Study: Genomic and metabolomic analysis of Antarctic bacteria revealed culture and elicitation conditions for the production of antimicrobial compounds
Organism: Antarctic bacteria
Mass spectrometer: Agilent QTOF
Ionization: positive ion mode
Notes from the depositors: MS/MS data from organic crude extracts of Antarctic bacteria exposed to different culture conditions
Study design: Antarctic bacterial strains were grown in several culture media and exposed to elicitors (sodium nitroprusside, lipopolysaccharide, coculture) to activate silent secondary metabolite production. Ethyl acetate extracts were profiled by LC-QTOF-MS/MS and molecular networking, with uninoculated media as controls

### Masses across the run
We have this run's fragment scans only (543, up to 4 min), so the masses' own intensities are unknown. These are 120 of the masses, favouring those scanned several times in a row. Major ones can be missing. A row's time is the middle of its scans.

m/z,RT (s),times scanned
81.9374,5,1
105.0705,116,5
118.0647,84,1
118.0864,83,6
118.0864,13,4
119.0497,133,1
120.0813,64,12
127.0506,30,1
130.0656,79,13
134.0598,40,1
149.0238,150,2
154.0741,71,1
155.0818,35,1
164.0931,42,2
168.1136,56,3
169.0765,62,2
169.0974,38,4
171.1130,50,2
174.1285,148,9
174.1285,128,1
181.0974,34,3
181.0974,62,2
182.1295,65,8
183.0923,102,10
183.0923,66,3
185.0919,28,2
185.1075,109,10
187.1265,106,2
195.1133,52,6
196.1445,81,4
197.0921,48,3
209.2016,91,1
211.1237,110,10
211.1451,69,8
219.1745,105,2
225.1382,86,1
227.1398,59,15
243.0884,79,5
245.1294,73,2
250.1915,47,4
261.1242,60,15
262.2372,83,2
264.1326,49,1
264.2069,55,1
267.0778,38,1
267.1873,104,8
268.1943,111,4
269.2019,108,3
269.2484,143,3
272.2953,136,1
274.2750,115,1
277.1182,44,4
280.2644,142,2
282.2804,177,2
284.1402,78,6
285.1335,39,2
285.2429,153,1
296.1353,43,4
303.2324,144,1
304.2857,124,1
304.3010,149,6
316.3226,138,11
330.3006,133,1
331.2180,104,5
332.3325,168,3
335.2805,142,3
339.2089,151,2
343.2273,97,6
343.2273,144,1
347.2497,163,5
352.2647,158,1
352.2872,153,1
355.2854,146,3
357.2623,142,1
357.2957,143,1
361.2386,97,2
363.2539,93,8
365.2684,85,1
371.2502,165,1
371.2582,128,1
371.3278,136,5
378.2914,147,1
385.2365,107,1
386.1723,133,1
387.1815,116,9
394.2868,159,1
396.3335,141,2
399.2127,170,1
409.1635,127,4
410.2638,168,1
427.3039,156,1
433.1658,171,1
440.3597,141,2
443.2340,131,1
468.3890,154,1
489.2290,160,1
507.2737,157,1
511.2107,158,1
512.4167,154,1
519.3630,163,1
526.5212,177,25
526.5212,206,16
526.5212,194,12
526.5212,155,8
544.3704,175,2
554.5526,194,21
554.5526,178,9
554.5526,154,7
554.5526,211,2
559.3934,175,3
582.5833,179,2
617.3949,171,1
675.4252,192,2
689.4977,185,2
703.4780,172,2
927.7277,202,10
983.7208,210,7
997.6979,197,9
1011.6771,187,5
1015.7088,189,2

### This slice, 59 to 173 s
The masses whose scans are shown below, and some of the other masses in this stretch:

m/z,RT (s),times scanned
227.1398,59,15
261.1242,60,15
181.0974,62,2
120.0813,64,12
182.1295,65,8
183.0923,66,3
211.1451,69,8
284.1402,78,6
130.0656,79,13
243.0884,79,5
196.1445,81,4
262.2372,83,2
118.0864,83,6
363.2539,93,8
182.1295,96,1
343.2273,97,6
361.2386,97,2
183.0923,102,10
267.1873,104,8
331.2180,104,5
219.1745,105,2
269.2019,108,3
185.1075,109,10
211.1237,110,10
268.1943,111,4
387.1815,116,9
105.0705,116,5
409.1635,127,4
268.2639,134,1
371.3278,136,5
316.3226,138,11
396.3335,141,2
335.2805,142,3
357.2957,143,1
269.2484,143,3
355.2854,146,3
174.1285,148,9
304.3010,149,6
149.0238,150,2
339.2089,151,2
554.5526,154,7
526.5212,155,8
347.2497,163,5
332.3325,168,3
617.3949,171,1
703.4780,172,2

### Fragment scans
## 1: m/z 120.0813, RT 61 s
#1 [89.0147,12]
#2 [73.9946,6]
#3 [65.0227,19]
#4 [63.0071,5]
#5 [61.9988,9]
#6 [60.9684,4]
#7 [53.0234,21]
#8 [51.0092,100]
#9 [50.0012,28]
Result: The ion is C8H10N+. May be an in-source fragment. Confidence 0.99.
Peak formulas, by exact mass:
- 50.0012 C3N+ (C5H10 lost)

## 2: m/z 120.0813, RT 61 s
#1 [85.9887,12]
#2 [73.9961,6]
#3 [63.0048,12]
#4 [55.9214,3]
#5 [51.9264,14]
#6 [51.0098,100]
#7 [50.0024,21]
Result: The ion is C8H10N+. May be an in-source fragment. Confidence 0.99.
Peak formulas, by exact mass:
- 50.0024 C3N+ (C5H10 lost)

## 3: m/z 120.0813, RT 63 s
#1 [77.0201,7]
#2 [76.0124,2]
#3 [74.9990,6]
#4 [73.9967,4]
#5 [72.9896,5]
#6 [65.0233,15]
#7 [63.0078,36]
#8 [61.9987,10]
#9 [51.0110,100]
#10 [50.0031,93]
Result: The ion is C8H10N+. Confidence 0.99.
Peak formulas, by exact mass:
- 50.0031 C3N+ (C5H10 lost)

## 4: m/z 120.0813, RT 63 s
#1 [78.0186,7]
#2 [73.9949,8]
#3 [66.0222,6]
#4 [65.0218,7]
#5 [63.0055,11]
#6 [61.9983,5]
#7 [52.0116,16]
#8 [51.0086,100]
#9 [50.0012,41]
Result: The ion is C8H10N+. Confidence 0.99.
Peak formulas, by exact mass:
- 50.0012 C3N+ (C5H10 lost)

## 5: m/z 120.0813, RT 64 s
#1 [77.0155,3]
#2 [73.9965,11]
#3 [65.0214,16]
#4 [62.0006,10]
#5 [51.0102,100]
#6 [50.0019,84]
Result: The ion is C8H10N+. Confidence 0.99.
Peak formulas, by exact mass:
- 50.0019 C3N+ (C5H10 lost)

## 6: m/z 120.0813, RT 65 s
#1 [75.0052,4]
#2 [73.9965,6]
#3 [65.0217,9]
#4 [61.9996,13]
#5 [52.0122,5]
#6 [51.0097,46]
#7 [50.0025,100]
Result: The ion is C8H10N+. Confidence 0.99.
Peak formulas, by exact mass:
- 50.0025 C3N+ (C5H10 lost)

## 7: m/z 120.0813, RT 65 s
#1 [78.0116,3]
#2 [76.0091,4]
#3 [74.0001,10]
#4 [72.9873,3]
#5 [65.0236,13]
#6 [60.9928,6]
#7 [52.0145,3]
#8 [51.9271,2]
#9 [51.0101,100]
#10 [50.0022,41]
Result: The ion is C8H10N+. Confidence 0.99.
Peak formulas, by exact mass:
- 50.0022 C3N+ (C5H10 lost)

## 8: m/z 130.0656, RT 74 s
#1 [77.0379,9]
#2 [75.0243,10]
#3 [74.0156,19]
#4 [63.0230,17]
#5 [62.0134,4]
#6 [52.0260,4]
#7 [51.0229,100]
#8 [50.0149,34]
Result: [M+H]+ of Quinoline (C9H7N); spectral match. c1ccc2ncccc2c1.
Peak formulas, by exact mass:
- 51.0229 C4H3+ (C5H5N lost)
- 63.0230 C5H3+ (C4H5N lost)
- 77.0379 C6H5+ phenyl

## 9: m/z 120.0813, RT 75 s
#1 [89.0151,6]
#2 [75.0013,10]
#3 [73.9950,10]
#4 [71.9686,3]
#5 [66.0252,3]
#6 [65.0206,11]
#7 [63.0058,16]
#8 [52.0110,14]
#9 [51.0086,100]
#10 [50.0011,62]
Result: The ion is C8H10N+. Confidence 0.99.
Peak formulas, by exact mass:
- 50.0011 C3N+ (C5H10 lost)

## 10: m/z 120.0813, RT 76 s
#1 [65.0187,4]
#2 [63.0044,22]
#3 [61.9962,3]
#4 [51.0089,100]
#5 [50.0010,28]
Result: The ion is C8H10N+. Confidence 0.99.
Peak formulas, by exact mass:
- 50.0010 C3N+ (C5H10 lost)

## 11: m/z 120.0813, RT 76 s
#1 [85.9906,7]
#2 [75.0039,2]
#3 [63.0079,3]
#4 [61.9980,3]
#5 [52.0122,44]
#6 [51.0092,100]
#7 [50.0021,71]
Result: The ion is C8H10N+. Confidence 0.99.
Peak formulas, by exact mass:
- 50.0021 C3N+ (C5H10 lost)

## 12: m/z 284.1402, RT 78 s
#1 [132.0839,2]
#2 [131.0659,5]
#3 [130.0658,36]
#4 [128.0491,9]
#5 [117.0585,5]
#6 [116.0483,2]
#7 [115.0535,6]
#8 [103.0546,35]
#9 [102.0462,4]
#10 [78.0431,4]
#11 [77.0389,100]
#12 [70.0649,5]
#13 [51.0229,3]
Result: Tentative: cyclo(L-Trp-L-Pro) (C16H17N3O2, [M+H]+), O=C1NC(Cc2c[nH]c3ccccc23)C(=O)N2CCCC12, or a close isomer.
Peak formulas, by exact mass:
- 51.0229 C4H3+
- 70.0649 C4H8N+
- 77.0389 C6H5+
- 103.0546 C8H7+
- 115.0535 C9H7+
- 128.0491 C9H6N+
- 130.0658 C9H8N+

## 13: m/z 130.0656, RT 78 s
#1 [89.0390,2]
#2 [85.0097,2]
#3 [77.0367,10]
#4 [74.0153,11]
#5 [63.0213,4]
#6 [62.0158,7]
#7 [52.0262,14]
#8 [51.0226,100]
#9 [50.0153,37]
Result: [M+H]+, C9H7N, c1ccc2ncccc2c1, Quinoline [level 2]. Belongs to Quinolines and derivatives.
Peak formulas, by exact mass:
- 51.0226 C4H3+ (C5H5N lost)
- 63.0213 C5H3+ (C4H5N lost)
- 77.0367 C6H5+ phenyl

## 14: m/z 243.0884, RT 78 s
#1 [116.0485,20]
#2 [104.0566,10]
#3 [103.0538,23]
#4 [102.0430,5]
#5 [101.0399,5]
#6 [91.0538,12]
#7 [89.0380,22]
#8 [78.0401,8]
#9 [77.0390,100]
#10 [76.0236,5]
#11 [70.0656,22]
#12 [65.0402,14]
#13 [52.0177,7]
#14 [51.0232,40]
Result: Formula C12H10N4O2, ion [M+H]+. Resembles lumichrome (Cc1cc2nc3[nH]c(=O)[nH]c(=O)c3nc2cc1C) but not peak for peak; possibly an isomer. Compound class: Pteridines and derivatives.
Peak formulas, by exact mass:
- 51.0232 C4H3+
- 52.0177 C3H2N+
- 77.0390 C6H5+
- 89.0380 C7H5+
- 91.0538 C7H7+
- 103.0538 C8H7+
- 116.0485 C8H6N+

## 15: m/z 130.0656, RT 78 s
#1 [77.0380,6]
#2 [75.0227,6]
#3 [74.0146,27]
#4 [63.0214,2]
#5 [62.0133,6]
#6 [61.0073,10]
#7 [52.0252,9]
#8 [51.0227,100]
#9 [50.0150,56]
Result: [M+H]+ of Quinoline (C9H7N); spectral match. c1ccc2ncccc2c1.
Peak formulas, by exact mass:
- 51.0227 C4H3+ (C5H5N lost)
- 63.0214 C5H3+ (C4H5N lost)
- 77.0380 C6H5+ phenyl

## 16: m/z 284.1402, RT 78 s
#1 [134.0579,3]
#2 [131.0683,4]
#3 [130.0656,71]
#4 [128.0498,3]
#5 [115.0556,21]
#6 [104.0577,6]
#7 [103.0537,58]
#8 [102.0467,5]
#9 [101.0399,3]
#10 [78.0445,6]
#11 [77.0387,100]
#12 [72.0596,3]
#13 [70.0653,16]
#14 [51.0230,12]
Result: [M+H]+ of C16H17N3O2. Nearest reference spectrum cyclo(L-Trp-L-Pro), O=C1NC(Cc2c[nH]c3ccccc23)C(=O)N2CCCC12; the fit is partial, so an isomer is as likely.
Peak formulas, by exact mass:
- 51.0230 C4H3+
- 70.0653 C4H8N+
- 77.0387 C6H5+
- 103.0537 C8H7+
- 128.0498 C9H6N+
- 130.0656 C9H8N+

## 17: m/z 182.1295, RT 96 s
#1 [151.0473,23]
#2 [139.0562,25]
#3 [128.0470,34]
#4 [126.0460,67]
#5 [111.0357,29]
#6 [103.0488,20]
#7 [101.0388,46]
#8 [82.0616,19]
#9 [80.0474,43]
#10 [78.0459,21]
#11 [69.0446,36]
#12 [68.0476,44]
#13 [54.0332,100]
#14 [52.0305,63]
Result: Low-mass fragments fit 69.0446 C3H5N2+, 54.0332 C3H4N+.

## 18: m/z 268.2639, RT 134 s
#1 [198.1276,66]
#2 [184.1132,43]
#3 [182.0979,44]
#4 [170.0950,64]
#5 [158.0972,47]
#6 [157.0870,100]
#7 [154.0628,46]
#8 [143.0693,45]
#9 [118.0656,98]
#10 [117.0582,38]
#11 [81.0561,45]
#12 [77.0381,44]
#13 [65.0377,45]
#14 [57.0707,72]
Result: Best ion formula, uncertain: C17H34NO+. This scan alone may not settle the call. Much of the strong signal is not assigned to this ion.

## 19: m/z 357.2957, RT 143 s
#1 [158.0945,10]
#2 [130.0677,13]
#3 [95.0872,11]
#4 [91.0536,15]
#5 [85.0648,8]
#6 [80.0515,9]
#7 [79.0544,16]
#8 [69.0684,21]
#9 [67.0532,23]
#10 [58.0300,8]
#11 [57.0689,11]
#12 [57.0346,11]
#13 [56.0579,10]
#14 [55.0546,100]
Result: Low-mass fragments fit 79.0544 C6H7+, 69.0684 C5H9+, 58.0300 C2H4NO+, 57.0689 C4H9+, 57.0346 C3H5O+, 55.0546 C4H7+. Ranked ion formulas (unconfirmed): C21H41O4+, score 0.17.

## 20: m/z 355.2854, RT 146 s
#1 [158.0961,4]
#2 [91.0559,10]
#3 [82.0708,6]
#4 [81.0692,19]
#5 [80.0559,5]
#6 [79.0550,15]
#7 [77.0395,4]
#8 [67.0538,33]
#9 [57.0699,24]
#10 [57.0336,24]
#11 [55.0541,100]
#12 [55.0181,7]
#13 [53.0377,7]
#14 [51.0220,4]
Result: The ion is C21H39O4+. Confidence 1.00.
Peak formulas, by exact mass:
- 51.0220 C4H3+
- 53.0377 C4H5+
- 55.0181 C3H3O+
- 55.0541 C4H7+
- 57.0336 C3H5O+
- 57.0699 C4H9+
- 67.0538 C5H7+
- 77.0395 C6H5+
- 79.0550 C6H7+
- 81.0692 C6H9+

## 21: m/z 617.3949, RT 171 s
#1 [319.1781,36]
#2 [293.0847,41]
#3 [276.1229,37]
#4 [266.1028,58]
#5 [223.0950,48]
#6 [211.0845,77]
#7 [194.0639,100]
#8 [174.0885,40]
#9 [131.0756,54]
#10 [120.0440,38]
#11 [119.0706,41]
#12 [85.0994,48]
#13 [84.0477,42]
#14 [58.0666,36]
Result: Low-mass fragments fit 85.0994 C6H13+.

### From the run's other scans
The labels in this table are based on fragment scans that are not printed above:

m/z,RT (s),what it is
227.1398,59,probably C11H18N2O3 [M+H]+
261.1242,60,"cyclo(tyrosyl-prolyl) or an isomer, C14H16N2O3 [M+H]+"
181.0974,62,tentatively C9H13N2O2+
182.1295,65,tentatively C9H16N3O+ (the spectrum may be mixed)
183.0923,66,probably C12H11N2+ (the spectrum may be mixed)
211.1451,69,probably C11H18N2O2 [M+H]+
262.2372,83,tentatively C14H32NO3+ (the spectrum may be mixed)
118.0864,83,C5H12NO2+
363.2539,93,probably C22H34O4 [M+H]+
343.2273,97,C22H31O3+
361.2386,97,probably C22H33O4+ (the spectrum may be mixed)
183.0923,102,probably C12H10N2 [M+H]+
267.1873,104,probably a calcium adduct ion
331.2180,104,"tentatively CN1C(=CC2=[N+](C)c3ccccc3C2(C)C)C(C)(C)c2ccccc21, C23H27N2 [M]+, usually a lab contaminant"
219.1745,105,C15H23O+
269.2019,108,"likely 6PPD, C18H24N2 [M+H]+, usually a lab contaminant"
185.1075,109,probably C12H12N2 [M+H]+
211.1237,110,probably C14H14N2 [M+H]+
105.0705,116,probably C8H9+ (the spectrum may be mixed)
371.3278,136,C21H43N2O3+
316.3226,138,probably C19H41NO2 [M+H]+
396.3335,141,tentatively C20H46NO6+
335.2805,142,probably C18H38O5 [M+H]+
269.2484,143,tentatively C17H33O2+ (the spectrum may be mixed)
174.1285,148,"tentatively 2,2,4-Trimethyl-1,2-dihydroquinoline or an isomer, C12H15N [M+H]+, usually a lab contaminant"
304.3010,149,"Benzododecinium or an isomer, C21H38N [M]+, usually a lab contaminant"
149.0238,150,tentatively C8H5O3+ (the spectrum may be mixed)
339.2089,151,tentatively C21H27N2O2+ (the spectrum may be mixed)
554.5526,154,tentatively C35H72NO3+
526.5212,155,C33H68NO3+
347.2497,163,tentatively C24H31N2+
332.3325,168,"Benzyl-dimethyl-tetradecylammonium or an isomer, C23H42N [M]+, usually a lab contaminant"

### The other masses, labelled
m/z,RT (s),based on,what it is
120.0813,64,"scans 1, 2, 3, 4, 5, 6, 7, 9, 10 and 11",C8H10N+
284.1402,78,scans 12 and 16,"tentatively cyclo(L-Trp-L-Pro) or an isomer, C16H17N3O2 [M+H]+"
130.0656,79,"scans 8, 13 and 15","putatively Quinoline, C9H7N [M+H]+"
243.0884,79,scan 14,"tentatively lumichrome or an isomer, C12H10N4O2 [M+H]+"
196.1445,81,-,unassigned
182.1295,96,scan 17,unassigned
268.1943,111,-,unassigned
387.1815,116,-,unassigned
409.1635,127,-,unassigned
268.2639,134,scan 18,tentatively C17H34NO+ (the spectrum may be mixed)
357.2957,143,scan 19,unassigned
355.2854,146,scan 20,C21H39O4+
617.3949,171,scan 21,unassigned
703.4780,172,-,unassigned